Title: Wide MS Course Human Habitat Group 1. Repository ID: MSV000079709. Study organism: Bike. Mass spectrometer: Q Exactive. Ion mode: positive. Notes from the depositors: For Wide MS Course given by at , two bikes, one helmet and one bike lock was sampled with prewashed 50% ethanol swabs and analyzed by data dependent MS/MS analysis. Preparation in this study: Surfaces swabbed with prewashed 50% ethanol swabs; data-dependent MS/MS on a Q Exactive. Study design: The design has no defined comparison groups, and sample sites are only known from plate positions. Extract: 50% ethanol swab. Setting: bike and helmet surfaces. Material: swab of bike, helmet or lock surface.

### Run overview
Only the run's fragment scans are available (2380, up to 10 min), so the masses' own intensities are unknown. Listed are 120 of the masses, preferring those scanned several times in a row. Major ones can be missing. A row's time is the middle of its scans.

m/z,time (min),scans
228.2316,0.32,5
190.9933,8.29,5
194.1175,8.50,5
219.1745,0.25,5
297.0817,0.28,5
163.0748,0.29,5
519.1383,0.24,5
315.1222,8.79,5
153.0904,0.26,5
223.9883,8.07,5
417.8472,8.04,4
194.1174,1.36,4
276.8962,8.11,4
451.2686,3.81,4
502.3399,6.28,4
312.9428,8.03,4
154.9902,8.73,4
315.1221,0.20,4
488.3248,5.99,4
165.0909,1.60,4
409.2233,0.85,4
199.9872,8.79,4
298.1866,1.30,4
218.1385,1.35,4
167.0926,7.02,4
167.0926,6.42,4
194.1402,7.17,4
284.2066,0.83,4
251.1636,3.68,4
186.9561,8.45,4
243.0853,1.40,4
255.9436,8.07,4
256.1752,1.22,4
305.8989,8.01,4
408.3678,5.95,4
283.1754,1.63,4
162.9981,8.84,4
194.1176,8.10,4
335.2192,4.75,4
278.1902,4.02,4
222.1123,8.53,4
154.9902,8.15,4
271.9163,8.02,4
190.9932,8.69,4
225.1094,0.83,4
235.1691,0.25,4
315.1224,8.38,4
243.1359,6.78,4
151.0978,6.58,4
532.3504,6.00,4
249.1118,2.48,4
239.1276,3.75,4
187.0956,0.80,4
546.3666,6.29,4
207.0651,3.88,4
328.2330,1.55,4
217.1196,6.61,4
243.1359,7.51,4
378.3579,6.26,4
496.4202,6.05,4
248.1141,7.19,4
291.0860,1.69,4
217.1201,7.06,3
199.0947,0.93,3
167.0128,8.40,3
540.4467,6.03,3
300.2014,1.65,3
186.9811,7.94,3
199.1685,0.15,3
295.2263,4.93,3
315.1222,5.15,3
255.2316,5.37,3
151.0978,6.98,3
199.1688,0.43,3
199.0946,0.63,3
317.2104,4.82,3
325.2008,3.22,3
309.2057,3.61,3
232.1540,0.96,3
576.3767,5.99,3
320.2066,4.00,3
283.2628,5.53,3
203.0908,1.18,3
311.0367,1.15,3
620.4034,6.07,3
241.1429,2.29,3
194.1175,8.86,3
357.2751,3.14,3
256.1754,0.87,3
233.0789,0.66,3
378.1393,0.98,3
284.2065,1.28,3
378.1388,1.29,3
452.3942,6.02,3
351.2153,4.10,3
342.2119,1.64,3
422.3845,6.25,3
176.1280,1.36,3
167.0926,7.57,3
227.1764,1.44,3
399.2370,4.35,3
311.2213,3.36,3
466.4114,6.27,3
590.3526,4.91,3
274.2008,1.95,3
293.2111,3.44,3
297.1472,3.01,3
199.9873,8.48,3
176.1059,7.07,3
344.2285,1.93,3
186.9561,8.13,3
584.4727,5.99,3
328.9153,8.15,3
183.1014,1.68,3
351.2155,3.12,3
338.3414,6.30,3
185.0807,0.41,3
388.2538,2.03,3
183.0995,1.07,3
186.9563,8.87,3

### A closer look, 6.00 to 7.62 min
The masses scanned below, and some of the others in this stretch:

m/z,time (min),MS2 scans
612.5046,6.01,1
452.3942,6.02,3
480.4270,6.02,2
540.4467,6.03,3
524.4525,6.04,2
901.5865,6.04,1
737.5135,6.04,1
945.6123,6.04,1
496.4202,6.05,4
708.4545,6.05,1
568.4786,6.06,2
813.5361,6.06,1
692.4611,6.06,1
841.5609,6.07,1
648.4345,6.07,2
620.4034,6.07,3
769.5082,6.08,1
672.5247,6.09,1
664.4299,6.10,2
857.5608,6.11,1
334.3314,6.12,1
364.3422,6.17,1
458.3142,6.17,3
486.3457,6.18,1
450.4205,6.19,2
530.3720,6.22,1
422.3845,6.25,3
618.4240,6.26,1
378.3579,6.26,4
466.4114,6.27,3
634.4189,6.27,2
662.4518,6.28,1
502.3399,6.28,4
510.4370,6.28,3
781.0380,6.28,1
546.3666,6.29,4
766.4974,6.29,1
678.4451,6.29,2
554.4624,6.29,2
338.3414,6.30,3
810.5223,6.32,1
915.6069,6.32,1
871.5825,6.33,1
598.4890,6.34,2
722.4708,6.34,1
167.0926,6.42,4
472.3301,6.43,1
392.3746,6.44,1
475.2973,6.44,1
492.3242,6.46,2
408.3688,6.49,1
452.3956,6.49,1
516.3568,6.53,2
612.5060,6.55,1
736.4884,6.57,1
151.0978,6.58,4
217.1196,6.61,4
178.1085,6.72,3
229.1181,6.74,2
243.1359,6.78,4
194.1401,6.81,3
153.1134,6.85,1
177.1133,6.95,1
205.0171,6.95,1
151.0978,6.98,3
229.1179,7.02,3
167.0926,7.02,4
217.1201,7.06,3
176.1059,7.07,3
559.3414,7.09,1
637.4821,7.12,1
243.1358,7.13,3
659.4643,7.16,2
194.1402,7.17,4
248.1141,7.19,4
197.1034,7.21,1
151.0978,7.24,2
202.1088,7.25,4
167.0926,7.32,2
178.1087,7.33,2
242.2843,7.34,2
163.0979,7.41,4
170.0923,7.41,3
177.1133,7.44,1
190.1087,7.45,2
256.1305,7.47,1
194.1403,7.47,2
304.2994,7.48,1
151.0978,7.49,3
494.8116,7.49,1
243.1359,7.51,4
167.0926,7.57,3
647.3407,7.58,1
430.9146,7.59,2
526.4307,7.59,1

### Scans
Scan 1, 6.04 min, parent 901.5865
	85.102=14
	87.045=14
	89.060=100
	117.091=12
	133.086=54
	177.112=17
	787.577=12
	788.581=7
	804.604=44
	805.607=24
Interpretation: Low-mass fragments fit 133.086 C6H13O3+, 117.091 C6H13O2+, 89.060 C4H9O2+, 87.045 C4H7O2+, 85.102 C6H13+. Commonly read as 133.086 (polyethylene glycol unit), 89.060 (polyethylene glycol unit), though other structures fit. No formula scored well. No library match.

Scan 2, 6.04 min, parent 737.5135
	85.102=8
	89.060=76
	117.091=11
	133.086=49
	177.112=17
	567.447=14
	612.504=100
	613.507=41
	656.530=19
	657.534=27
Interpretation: Low-mass fragments fit 133.086 C6H13O3+, 117.091 C6H13O2+, 89.060 C4H9O2+, 85.102 C6H13+. Commonly read as 133.086 (polyethylene glycol unit), 89.060 (polyethylene glycol unit), though other structures fit. No formula scored well. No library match.

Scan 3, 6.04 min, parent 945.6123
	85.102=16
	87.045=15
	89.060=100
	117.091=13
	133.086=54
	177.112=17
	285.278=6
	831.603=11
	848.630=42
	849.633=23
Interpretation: Low-mass fragments fit 133.086 C6H13O3+, 117.091 C6H13O2+, 89.060 C4H9O2+, 87.045 C4H7O2+, 85.102 C6H13+. Commonly read as 133.086 (polyethylene glycol unit), 89.060 (polyethylene glycol unit), though other structures fit. No formula scored well. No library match.

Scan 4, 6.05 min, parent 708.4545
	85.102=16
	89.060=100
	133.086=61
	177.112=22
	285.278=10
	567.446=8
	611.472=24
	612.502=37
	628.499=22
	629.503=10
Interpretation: C32H70NO13S+; most likely C32H66O13S as [M+NH4]+. No structure assigned. (p = 0.87). Likely class: Organic sulfuric acids and derivatives.
Peak assignments:
- 85.102: C6H13+
- 89.060: C4H9O2+
- 133.086: C6H13O3+
- 177.112: C8H17O4+
- 285.278: C18H37O2+
- 567.446: C30H63O9+
- 611.472: C32H67O10+ (loss of H3NO3S)
Chance of each structure for C32H66O13S [M+NH4]+:
- CCCCCCCCCCCCCCOCCOCCOCCOCCOCCOCCOCCOCCOCCOS(=O)(=O)O, p=0.50
- other, p=0.50

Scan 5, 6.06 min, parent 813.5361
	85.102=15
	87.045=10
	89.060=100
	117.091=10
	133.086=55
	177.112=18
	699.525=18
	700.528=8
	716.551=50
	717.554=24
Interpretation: Low-mass fragments fit 133.086 C6H13O3+, 117.091 C6H13O2+, 89.060 C4H9O2+, 87.045 C4H7O2+, 85.102 C6H13+. Commonly read as 133.086 (polyethylene glycol unit), 89.060 (polyethylene glycol unit), though other structures fit. No formula scored well. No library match.

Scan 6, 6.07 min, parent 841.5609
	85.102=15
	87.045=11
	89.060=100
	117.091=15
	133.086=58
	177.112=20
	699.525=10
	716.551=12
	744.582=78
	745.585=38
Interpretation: Low-mass fragments fit 133.086 C6H13O3+, 117.091 C6H13O2+, 89.060 C4H9O2+, 87.045 C4H7O2+, 85.102 C6H13+. Commonly read as 133.086 (polyethylene glycol unit), 89.060 (polyethylene glycol unit), though other structures fit. No formula scored well. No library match.

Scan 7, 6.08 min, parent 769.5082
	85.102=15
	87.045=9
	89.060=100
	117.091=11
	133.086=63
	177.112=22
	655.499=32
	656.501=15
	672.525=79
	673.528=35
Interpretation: Low-mass fragments fit 133.086 C6H13O3+, 117.091 C6H13O2+, 89.060 C4H9O2+, 87.045 C4H7O2+, 85.102 C6H13+. Commonly read as 133.086 (polyethylene glycol unit), 89.060 (polyethylene glycol unit), though other structures fit. No formula scored well. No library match.

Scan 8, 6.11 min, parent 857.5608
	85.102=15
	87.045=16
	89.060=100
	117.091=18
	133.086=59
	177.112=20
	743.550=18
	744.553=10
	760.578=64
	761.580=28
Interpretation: Low-mass fragments fit 133.086 C6H13O3+, 117.091 C6H13O2+, 89.060 C4H9O2+, 85.102 C6H13+. Commonly read as 133.086 (polyethylene glycol unit), 89.060 (polyethylene glycol unit), though other structures fit. No formula scored well. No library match.

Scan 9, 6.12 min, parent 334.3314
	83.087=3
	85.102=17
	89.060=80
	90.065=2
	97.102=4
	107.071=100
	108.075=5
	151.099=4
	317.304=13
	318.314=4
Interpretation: Tentatively 2-(2-pentadecoxyethoxy)ethanol, CCCCCCCCCCCCCCCOCCOCCO or a related isomer (C19H40O3, [M+NH4]+). (p = 0.52).
Peak assignments:
- 85.102: C6H13+
- 107.071: C4H11O3+
- 317.304: C19H41O3+ (loss of NH3)
Chance of each structure for C19H40O3 [M+NH4]+:
- 2-(2-pentadecoxyethoxy)ethanol, CCCCCCCCCCCCCCCOCCOCCO, p=0.30
- CC(C)CCCCCCCCCCCCOCCOCCO (in silico), p=0.06
- 2-[2-(3,7,11-trimethyldodecoxy)ethoxy]ethanol, CC(C)CCCC(C)CCCC(C)CCOCCOCCO, p=0.03
- other, p=0.61

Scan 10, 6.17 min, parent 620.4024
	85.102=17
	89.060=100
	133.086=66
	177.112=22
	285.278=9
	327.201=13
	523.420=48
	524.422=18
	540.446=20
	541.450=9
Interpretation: Likely CCCCCCCCCCCCCCOCCOCCOCCOCCOCCOCCOCCOS(=O)(=O)O or a close isomer (C28H58O11S, [M+NH4]+). (p = 0.71). Likely class: Organic sulfuric acids and derivatives.
Peak assignments:
- 85.102: C6H13+
- 89.060: C4H9O2+
- 133.086: C6H13O3+
- 177.112: C8H17O4+
- 285.278: C18H37O2+
- 327.201: C14H31O8+
- 523.420: C28H59O8+ (loss of H3NO3S)

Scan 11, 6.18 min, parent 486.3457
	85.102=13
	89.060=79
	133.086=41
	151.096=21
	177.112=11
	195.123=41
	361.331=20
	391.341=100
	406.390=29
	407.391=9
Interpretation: Tentative composition C23H52NO7S+. (p = 0.58).
Peak assignments:
- 85.102: C6H13+
- 89.060: C4H9O2+
- 133.086: C6H13O3+
- 151.096: C6H15O4+
- 177.112: C8H17O4+
- 195.123: C8H19O5+
- 361.331: C21H45O4+
- 391.341: C22H47O5+ (loss of CH5NO2S)
Chance of each structure for C23H48O7S [M+NH4]+:
- OCCOCCOCCOCCOCCOCCOCCCCCCCCCCCS, p=0.24
- 2-[2-(2-heptadecoxyethoxy)ethoxy]ethyl hydrogen sulfate, CCCCCCCCCCCCCCCCCOCCOCCOCCOS(=O)(=O)O, p=0.08
- other, p=0.68

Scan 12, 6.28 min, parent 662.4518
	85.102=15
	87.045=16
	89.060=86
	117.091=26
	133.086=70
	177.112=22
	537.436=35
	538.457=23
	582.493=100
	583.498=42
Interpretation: Low-mass fragments fit 133.086 C6H13O3+, 117.091 C6H13O2+, 89.060 C4H9O2+, 85.102 C6H13+. Commonly read as 133.086 (polyethylene glycol unit), 89.060 (polyethylene glycol unit), though other structures fit. No formula scored well. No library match.

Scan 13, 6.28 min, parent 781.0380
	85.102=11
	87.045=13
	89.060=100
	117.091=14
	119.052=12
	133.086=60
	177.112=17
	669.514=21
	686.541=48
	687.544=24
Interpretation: Low-mass fragments fit 133.086 C6H13O3+, 117.091 C6H13O2+, 89.060 C4H9O2+, 87.045 C4H7O2+, 85.102 C6H13+. Commonly read as 133.086 (polyethylene glycol unit), 89.060 (polyethylene glycol unit), though other structures fit. No formula scored well. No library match.

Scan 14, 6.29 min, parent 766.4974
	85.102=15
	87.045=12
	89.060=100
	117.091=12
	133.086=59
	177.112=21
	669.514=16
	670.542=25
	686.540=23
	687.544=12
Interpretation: Low-mass fragments fit 133.086 C6H13O3+, 117.091 C6H13O2+, 89.060 C4H9O2+, 87.045 C4H7O2+, 85.102 C6H13+. Commonly read as 133.086 (polyethylene glycol unit), 89.060 (polyethylene glycol unit), though other structures fit. No formula scored well. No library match.

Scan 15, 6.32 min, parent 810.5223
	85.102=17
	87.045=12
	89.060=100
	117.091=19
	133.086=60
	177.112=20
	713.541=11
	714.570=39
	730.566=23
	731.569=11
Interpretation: Precursor loses SO3 to 730.566. Low-mass fragments fit 133.086 C6H13O3+, 117.091 C6H13O2+, 89.060 C4H9O2+, 87.045 C4H7O2+, 85.102 C6H13+. Commonly read as 133.086 (polyethylene glycol unit), 89.060 (polyethylene glycol unit), though other structures fit. No formula scored well. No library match.

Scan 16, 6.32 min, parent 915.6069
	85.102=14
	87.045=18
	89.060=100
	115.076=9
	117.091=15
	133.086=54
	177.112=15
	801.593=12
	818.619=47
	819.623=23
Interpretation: Low-mass fragments fit 133.086 C6H13O3+, 117.091 C6H13O2+, 115.076 C6H11O2+, 89.060 C4H9O2+, 87.045 C4H7O2+, 85.102 C6H13+. Commonly read as 133.086 (polyethylene glycol unit), 89.060 (polyethylene glycol unit), though other structures fit. No formula scored well. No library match.

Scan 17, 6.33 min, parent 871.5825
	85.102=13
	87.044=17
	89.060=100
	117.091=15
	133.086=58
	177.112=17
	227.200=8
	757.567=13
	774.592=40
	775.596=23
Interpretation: Low-mass fragments fit 133.086 C6H13O3+, 117.091 C6H13O2+, 89.060 C4H9O2+, 87.044 C4H7O2+, 85.102 C6H13+. Commonly read as 133.086 (polyethylene glycol unit), 89.060 (polyethylene glycol unit), though other structures fit. No formula scored well. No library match.

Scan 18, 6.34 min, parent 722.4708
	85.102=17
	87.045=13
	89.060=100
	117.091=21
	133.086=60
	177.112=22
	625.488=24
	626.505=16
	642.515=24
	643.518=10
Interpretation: Precursor loses SO3 to 642.515. Low-mass fragments fit 133.086 C6H13O3+, 117.091 C6H13O2+, 89.060 C4H9O2+, 87.045 C4H7O2+, 85.102 C6H13+. Commonly read as 133.086 (polyethylene glycol unit), 89.060 (polyethylene glycol unit), though other structures fit. No formula scored well. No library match.

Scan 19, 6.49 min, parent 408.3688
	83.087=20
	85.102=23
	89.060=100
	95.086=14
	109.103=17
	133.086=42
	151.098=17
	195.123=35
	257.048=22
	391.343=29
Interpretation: Tentatively 2-[2-[2-(2-tetradecoxyethoxy)ethoxy]ethoxy]ethanol, CCCCCCCCCCCCCCOCCOCCOCCOCCO or a related isomer (C22H46O5, [M+NH4]+). (p = 0.66). Likely class: Organooxygen compounds.
Peak assignments:
- 95.086: C7H11+
- 195.123: C8H19O5+
- 391.343: C22H47O5+ (loss of NH3)

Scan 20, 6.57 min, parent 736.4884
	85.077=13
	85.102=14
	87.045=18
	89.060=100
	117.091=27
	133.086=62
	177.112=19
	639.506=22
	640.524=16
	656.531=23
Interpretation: Tentatively CCCCCCCCCCCCCCCCOCCOCCOCCOCCOCCOCCOCCOCCOCCOS(=O)(=O)O or a related isomer (C34H70O13S, [M+NH4]+). (p = 0.55).
Peak assignments:
- 85.102: C6H13+
- 87.045: C4H7O2+
- 89.060: C4H9O2+
- 117.091: C6H13O2+
- 133.086: C6H13O3+
- 177.112: C8H17O4+
- 639.506: C34H71O10+ (loss of H3NO3S)

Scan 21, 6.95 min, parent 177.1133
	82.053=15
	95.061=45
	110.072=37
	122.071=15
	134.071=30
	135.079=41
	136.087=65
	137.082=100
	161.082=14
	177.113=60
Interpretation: Composition C9H13N4+; not identified further. This scan alone may not settle the call. (p = 0.97).
Peak assignments:
- 95.061: C5H7N2+ (loss of C4H6N2)
- 110.072: C5H8N3+ (loss of C4H5N)
- 122.071: C6H8N3+ (loss of C3H5N)
- 134.071: C7H8N3+ (loss of C2H5N)
- 135.079: C7H9N3+•
- 136.087: C7H10N3+ (loss of C2H3N)
- 137.082: C6H9N4+ (loss of C3H4)
- 161.082: C8H9N4+ (loss of CH4)
- 177.113: C9H13N4+ precursor

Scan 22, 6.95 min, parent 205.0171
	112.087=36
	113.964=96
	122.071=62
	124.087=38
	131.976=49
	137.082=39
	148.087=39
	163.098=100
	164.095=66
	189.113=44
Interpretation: No formula scored well. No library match.

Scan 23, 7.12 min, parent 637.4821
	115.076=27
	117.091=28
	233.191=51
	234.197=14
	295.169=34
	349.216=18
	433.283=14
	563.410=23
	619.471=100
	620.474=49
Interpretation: Low-mass fragments fit 117.091 C6H13O2+, 115.076 C6H11O2+. No formula scored well. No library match.

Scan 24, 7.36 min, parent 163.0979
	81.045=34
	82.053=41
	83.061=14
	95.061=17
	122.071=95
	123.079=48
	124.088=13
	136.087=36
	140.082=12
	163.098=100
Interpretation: Composition C8H11N4+; not identified further. (p = 1.00).
Peak assignments:
- 81.045: C4H5N2+ (loss of C4H6N2)
- 83.061: C4H7N2+ (loss of C4H4N2)
- 95.061: C5H7N2+ (loss of C3H4N2)
- 122.071: C6H8N3+ (loss of C2H3N)
- 123.079: C6H9N3+•
- 124.088: C6H10N3+ (loss of C2HN)
- 136.087: C7H10N3+ (loss of HCN)
- 163.098: C8H11N4+ precursor

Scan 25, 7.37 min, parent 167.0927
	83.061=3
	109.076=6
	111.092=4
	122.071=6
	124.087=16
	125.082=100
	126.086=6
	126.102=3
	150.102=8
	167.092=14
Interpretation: C7H11N4O+; most likely C7H10N4O as [M+H]+. No structure assigned. (p = 0.95). Likely class: Organonitrogen compounds.
Peak assignments:
- 109.076: C6H9N2+ (loss of CH2N2O)
- 122.071: C6H8N3+ (loss of CH3NO)
- 124.087: C6H10N3+ (loss of HNCO)
- 125.082: C5H9N4+ (loss of C2H2O)
- 167.092: C7H11N4O+ precursor
Chance of each structure for C7H10N4O [M+H]+:
- CC(=O)Nc1nc(C)nc(C)n1 (in silico), p=0.06
- CC(=O)Nc1nnc(C)c(C)n1 (in silico), p=0.05
- N-[6-(methylamino)pyrimidin-4-yl]acetamide, CNc1cc(NC(C)=O)ncn1, p=0.04
- other, p=0.85

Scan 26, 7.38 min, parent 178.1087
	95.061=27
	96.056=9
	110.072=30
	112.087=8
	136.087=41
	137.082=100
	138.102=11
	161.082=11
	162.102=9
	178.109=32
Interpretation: Composition C8H12N5+; not identified further. (p = 1.00).
Peak assignments:
- 95.061: C5H7N2+ (loss of C3H5N3)
- 96.056: C4H6N3+ (loss of C4H6N2)
- 110.072: C5H8N3+ (loss of C3H4N2)
- 112.087: C5H10N3+ (loss of C3H2N2)
- 136.087: C7H10N3+ (loss of CH2N2)
- 137.082: C6H9N4+ (loss of C2H3N)
- 138.102: C7H12N3+ (loss of CN2)
- 161.082: C8H9N4+ (loss of NH3)
- 178.109: C8H12N5+ precursor

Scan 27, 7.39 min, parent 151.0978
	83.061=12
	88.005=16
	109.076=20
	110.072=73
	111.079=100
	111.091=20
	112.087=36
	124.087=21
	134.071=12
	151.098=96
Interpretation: Composition C7H11N4+; not identified further. (p = 0.99).
Peak assignments:
- 83.061: C4H7N2+ (loss of C3H4N2)
- 109.076: C6H9N2+ (loss of CH2N2)
- 110.072: C5H8N3+ (loss of C2H3N)
- 111.091: C6H11N2+ (loss of CN2)
- 112.087: C5H10N3+ (loss of C2HN)
- 124.087: C6H10N3+ (loss of HCN)
- 134.071: C7H8N3+ (loss of NH3)
- 151.098: C7H11N4+ precursor

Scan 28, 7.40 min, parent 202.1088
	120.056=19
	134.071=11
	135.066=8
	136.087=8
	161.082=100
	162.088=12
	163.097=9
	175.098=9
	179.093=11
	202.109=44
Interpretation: Composition C10H12N5+; not identified further. (p = 0.99).
Peak assignments:
- 120.056: C6H6N3+ (loss of C4H6N2)
- 134.071: C7H8N3+ (loss of C3H4N2)
- 135.066: C6H7N4+ (loss of C4H5N)
- 136.087: C7H10N3+ (loss of C3H2N2)
- 161.082: C8H9N4+ (loss of C2H3N)
- 163.097: C8H11N4+ (loss of C2HN)
- 175.098: C9H11N4+ (loss of HCN)
- 202.109: C10H12N5+ precursor

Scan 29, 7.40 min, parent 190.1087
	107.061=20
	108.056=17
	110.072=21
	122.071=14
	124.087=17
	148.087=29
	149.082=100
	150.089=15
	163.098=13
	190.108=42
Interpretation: Composition C9H12N5+; not identified further. (p = 0.97).
Peak assignments:
- 107.061: C6H7N2+ (loss of C3H5N3)
- 108.056: C5H6N3+ (loss of C4H6N2)
- 110.072: C5H8N3+ (loss of C4H4N2)
- 122.071: C6H8N3+ (loss of C3H4N2)
- 124.087: C6H10N3+ (loss of C3H2N2)
- 148.087: C8H10N3+ (loss of CH2N2)
- 149.082: C7H9N4+ (loss of C2H3N)
- 163.098: C8H11N4+ (loss of HCN)
- 190.108: C9H12N5+ precursor

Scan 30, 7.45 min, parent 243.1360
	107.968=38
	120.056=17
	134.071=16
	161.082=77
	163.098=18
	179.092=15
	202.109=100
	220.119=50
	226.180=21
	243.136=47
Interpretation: Composition C12H15N6+; not identified further. This ion alone may not settle the call. (p = 0.92).
Peak assignments:
- 120.056: C6H6N3+
- 134.071: C7H8N3+
- 161.082: C8H9N4+ (loss of C4H6N2)
- 163.098: C8H11N4+ (loss of C4H4N2)
- 202.109: C10H12N5+ (loss of C2H3N)
- 243.136: C12H15N6+ precursor

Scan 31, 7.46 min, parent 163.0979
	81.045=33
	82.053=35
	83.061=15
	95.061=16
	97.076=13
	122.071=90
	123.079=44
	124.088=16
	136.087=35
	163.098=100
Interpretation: Composition C8H11N4+; not identified further. (p = 1.00).
Peak assignments:
- 81.045: C4H5N2+ (loss of C4H6N2)
- 83.061: C4H7N2+ (loss of C4H4N2)
- 95.061: C5H7N2+ (loss of C3H4N2)
- 97.076: C5H9N2+ (loss of C3H2N2)
- 122.071: C6H8N3+ (loss of C2H3N)
- 123.079: C6H9N3+•
- 124.088: C6H10N3+ (loss of C2HN)
- 136.087: C7H10N3+ (loss of HCN)
- 163.098: C8H11N4+ precursor

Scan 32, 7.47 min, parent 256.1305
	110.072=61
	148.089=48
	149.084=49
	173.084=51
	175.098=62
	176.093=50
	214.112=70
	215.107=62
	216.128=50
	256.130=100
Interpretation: Low-mass fragments fit 110.072 C5H8N3+. Commonly read as 110.072 (histidine immonium), though other structures fit. No formula scored well. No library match.

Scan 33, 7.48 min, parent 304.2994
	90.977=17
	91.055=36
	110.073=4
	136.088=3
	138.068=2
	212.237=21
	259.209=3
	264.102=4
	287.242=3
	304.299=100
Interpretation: Benzododecinium, CCCCCCCCCCCC[N+](C)(C)Cc1ccccc1 or a close isomer (C21H38N, [M]+). (p = 0.90). Likely class: Benzene and substituted derivatives. This scan alone may not settle the call.
Peak assignments:
- 91.055: C7H7+
- 212.237: C14H30N+ (loss of C7H8)
- 304.299: C21H38N+ precursor

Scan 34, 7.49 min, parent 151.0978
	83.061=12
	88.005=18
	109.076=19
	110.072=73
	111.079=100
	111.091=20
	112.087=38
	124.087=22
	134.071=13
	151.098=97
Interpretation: Composition C7H11N4+; not identified further. May be an in-source fragment. (p = 0.99).
Peak assignments:
- 83.061: C4H7N2+ (loss of C3H4N2)
- 109.076: C6H9N2+ (loss of CH2N2)
- 110.072: C5H8N3+ (loss of C2H3N)
- 111.091: C6H11N2+ (loss of CN2)
- 112.087: C5H10N3+ (loss of C2HN)
- 124.087: C6H10N3+ (loss of HCN)
- 134.071: C7H8N3+ (loss of NH3)
- 151.098: C7H11N4+ precursor

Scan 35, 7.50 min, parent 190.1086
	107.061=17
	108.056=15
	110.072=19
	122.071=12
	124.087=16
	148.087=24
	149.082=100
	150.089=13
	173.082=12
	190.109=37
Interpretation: Composition C9H12N5+; not identified further. (p = 0.97).
Peak assignments:
- 107.061: C6H7N2+ (loss of C3H5N3)
- 108.056: C5H6N3+ (loss of C4H6N2)
- 110.072: C5H8N3+ (loss of C4H4N2)
- 122.071: C6H8N3+ (loss of C3H4N2)
- 124.087: C6H10N3+ (loss of C3H2N2)
- 148.087: C8H10N3+ (loss of CH2N2)
- 149.082: C7H9N4+ (loss of C2H3N)
- 173.082: C9H9N4+ (loss of NH3)
- 190.109: C9H12N5+ precursor

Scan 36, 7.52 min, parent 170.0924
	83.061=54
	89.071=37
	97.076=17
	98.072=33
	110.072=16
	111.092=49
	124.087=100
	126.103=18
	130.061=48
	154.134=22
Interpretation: C7H12N3O2+; most likely C7H11N3O2 as [M+H]+. No structure assigned. (p = 0.82).
Peak assignments:
- 83.061: C4H7N2+ (loss of C3H5NO2)
- 89.071: C3H9N2O+ (loss of C4H3NO)
- 97.076: C5H9N2+ (loss of C2H3NO2)
- 98.072: C4H8N3+ (loss of C3H4O2)
- 110.072: C5H8N3+ (loss of C2H4O2)
- 111.092: C6H11N2+ (loss of CHNO2)
- 124.087: C6H10N3+ (loss of CH2O2)
- 126.103: C6H12N3+ (loss of CO2)
- 130.061: C4H8N3O2+ (loss of C3H4)

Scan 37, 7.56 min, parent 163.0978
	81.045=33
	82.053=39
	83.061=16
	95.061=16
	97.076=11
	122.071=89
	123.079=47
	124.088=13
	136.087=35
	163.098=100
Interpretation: Composition C8H11N4+; not identified further. (p = 1.00).
Peak assignments:
- 81.045: C4H5N2+ (loss of C4H6N2)
- 83.061: C4H7N2+ (loss of C4H4N2)
- 95.061: C5H7N2+ (loss of C3H4N2)
- 97.076: C5H9N2+ (loss of C3H2N2)
- 122.071: C6H8N3+ (loss of C2H3N)
- 123.079: C6H9N3+•
- 124.088: C6H10N3+ (loss of C2HN)
- 136.087: C7H10N3+ (loss of HCN)
- 163.098: C8H11N4+ precursor

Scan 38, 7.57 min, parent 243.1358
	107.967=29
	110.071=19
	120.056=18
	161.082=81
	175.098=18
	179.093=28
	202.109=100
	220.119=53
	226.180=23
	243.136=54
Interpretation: Composition C12H15N6+; not identified further. This ion alone may not settle the call. (p = 0.95).
Peak assignments:
- 110.071: C5H8N3+
- 120.056: C6H6N3+
- 161.082: C8H9N4+ (loss of C4H6N2)
- 175.098: C9H11N4+ (loss of C3H4N2)
- 202.109: C10H12N5+ (loss of C2H3N)
- 243.136: C12H15N6+ precursor

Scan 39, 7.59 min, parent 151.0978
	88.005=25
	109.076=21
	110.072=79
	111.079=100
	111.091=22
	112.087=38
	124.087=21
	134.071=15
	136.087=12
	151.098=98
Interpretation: Composition C7H11N4+; not identified further. (p = 0.99).
Peak assignments:
- 109.076: C6H9N2+ (loss of CH2N2)
- 110.072: C5H8N3+ (loss of C2H3N)
- 111.091: C6H11N2+ (loss of CN2)
- 112.087: C5H10N3+ (loss of C2HN)
- 124.087: C6H10N3+ (loss of HCN)
- 134.071: C7H8N3+ (loss of NH3)
- 151.098: C7H11N4+ precursor

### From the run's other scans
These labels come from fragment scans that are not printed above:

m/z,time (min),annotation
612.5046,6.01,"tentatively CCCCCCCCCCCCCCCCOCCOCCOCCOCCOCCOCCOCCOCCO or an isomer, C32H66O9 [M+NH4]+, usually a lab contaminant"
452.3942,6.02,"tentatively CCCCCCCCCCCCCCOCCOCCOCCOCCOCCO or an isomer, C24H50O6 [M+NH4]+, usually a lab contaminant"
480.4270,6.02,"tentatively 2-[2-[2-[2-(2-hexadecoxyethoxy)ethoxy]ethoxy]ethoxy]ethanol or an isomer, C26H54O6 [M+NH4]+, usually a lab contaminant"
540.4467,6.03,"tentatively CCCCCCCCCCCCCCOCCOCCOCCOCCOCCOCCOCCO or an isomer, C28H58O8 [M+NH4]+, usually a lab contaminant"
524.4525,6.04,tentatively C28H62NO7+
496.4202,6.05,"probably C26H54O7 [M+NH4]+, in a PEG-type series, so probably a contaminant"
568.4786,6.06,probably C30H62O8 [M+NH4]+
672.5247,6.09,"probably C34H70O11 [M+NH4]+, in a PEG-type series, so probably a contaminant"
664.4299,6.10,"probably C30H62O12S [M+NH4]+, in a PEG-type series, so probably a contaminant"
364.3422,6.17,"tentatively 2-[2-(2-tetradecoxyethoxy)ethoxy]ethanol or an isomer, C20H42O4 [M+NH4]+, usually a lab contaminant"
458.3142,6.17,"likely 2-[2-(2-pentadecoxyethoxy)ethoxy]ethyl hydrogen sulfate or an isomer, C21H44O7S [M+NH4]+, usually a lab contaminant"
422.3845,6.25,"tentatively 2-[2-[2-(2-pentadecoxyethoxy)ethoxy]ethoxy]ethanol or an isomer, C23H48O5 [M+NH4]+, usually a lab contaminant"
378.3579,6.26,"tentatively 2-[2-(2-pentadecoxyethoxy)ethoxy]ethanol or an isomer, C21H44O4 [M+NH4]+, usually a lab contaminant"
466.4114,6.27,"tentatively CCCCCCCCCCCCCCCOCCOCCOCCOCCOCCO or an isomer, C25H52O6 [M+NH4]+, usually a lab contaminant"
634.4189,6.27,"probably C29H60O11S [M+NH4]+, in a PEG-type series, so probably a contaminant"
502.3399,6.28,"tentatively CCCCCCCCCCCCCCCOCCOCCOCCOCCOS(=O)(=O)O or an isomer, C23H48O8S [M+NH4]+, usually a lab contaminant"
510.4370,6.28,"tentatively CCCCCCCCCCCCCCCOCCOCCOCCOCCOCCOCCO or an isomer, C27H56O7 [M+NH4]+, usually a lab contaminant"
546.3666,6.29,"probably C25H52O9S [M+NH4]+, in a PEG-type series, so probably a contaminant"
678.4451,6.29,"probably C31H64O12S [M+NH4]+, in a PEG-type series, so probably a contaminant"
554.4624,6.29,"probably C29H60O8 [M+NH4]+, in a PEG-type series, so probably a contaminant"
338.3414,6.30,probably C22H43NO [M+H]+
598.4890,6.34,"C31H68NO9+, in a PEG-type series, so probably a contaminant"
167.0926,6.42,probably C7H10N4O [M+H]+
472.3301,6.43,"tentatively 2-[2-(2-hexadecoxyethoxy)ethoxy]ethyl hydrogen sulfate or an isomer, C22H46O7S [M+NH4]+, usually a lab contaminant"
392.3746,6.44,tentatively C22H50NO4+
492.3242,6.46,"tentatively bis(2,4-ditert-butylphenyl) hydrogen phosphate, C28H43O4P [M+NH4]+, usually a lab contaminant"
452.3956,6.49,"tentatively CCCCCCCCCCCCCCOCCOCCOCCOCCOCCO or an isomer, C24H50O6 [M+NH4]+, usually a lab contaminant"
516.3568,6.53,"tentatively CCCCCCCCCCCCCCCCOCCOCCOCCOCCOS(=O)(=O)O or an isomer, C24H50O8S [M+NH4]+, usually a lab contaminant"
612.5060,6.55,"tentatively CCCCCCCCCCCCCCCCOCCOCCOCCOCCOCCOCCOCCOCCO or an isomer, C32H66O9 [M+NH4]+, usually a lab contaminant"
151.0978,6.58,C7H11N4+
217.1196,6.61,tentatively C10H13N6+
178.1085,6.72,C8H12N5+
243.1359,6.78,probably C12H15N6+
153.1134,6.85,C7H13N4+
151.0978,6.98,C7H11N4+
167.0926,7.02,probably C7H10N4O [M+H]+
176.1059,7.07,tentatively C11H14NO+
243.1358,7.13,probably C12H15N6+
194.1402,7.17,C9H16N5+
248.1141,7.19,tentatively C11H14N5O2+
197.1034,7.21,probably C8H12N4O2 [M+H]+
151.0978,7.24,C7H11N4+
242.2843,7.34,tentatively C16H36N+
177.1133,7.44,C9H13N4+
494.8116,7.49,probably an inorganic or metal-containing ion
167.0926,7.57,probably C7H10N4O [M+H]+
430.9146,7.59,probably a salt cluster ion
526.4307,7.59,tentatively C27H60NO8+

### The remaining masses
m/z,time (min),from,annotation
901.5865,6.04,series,"probably an ethoxylated polymer, one of a series with steps of C2H4O"
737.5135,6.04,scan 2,not assigned
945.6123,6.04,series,"probably an ethoxylated polymer, one of a series with steps of C2H4O"
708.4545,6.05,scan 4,"probably C32H66O13S [M+NH4]+, in a PEG-type series, so probably a contaminant"
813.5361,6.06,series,"probably an ethoxylated polymer, one of a series with steps of C2H4O"
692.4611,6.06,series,"probably an ethoxylated polymer, one of a series with steps of C2H4O"
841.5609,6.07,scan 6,not assigned
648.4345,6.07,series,"probably an ethoxylated polymer, one of a series with steps of C2H4O"
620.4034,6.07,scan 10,"likely CCCCCCCCCCCCCCOCCOCCOCCOCCOCCOCCOCCOS(=O)(=O)O or an isomer, C28H58O11S [M+NH4]+, usually a lab contaminant"
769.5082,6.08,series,"probably an ethoxylated polymer, one of a series with steps of C2H4O"
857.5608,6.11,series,"probably an ethoxylated polymer, one of a series with steps of C2H4O"
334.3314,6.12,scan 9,"tentatively 2-(2-pentadecoxyethoxy)ethanol or an isomer, C19H40O3 [M+NH4]+, usually a lab contaminant"
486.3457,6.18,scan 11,"tentatively C23H52NO7S+, in a PEG-type series, so probably a contaminant"
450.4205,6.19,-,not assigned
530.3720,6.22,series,"probably an ethoxylated polymer, one of a series with steps of C2H4O"
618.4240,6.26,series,"probably an ethoxylated polymer, one of a series with steps of C2H4O"
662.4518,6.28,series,"probably an ethoxylated polymer, one of a series with steps of C2H4O"
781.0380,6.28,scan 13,not assigned
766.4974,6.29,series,"probably an ethoxylated polymer, one of a series with steps of C2H4O"
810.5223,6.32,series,"probably an ethoxylated polymer, one of a series with steps of C2H4O"
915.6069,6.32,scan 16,not assigned
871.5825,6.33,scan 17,not assigned
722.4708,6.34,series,"probably an ethoxylated polymer, one of a series with steps of C2H4O"
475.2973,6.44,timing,"probably [M+H]+ of the molecule that gives 492.3242 (C28H43O4P), usually a lab contaminant"
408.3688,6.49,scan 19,"tentatively 2-[2-[2-(2-tetradecoxyethoxy)ethoxy]ethoxy]ethanol or an isomer, C22H46O5 [M+NH4]+, usually a lab contaminant"
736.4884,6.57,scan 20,"tentatively CCCCCCCCCCCCCCCCOCCOCCOCCOCCOCCOCCOCCOCCOCCOS(=O)(=O)O or an isomer, C34H70O13S [M+NH4]+, usually a lab contaminant"
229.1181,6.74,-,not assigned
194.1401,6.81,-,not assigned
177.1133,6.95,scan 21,probably C9H13N4+
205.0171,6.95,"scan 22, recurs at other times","not assigned (perhaps background, or a peak's tail)"
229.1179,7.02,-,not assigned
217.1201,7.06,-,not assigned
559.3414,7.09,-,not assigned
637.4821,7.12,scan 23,not assigned
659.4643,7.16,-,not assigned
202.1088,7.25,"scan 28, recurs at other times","C10H12N5+ (perhaps background, or a peak's tail)"
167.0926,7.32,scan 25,probably C7H10N4O [M+H]+
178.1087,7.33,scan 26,C8H12N5+
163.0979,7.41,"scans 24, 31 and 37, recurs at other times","C8H11N4+ (perhaps background, or a peak's tail)"
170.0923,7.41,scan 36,probably C7H11N3O2 [M+H]+
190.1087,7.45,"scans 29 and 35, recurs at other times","C9H12N5+ (perhaps background, or a peak's tail)"
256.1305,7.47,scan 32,not assigned
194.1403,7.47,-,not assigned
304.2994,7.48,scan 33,"likely Benzododecinium or an isomer, C21H38N [M]+, usually a lab contaminant"
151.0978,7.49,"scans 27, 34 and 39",C7H11N4+
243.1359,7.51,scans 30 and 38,probably C12H15N6+
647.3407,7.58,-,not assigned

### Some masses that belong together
- At 6.46 min, 2 masses probably come from one molecule, tentatively bis(2,4-ditert-butylphenyl) hydrogen phosphate (C28H43O4P), usually a lab contaminant: 492.3242 [M+NH4]+ and 475.2973 [M+H]+.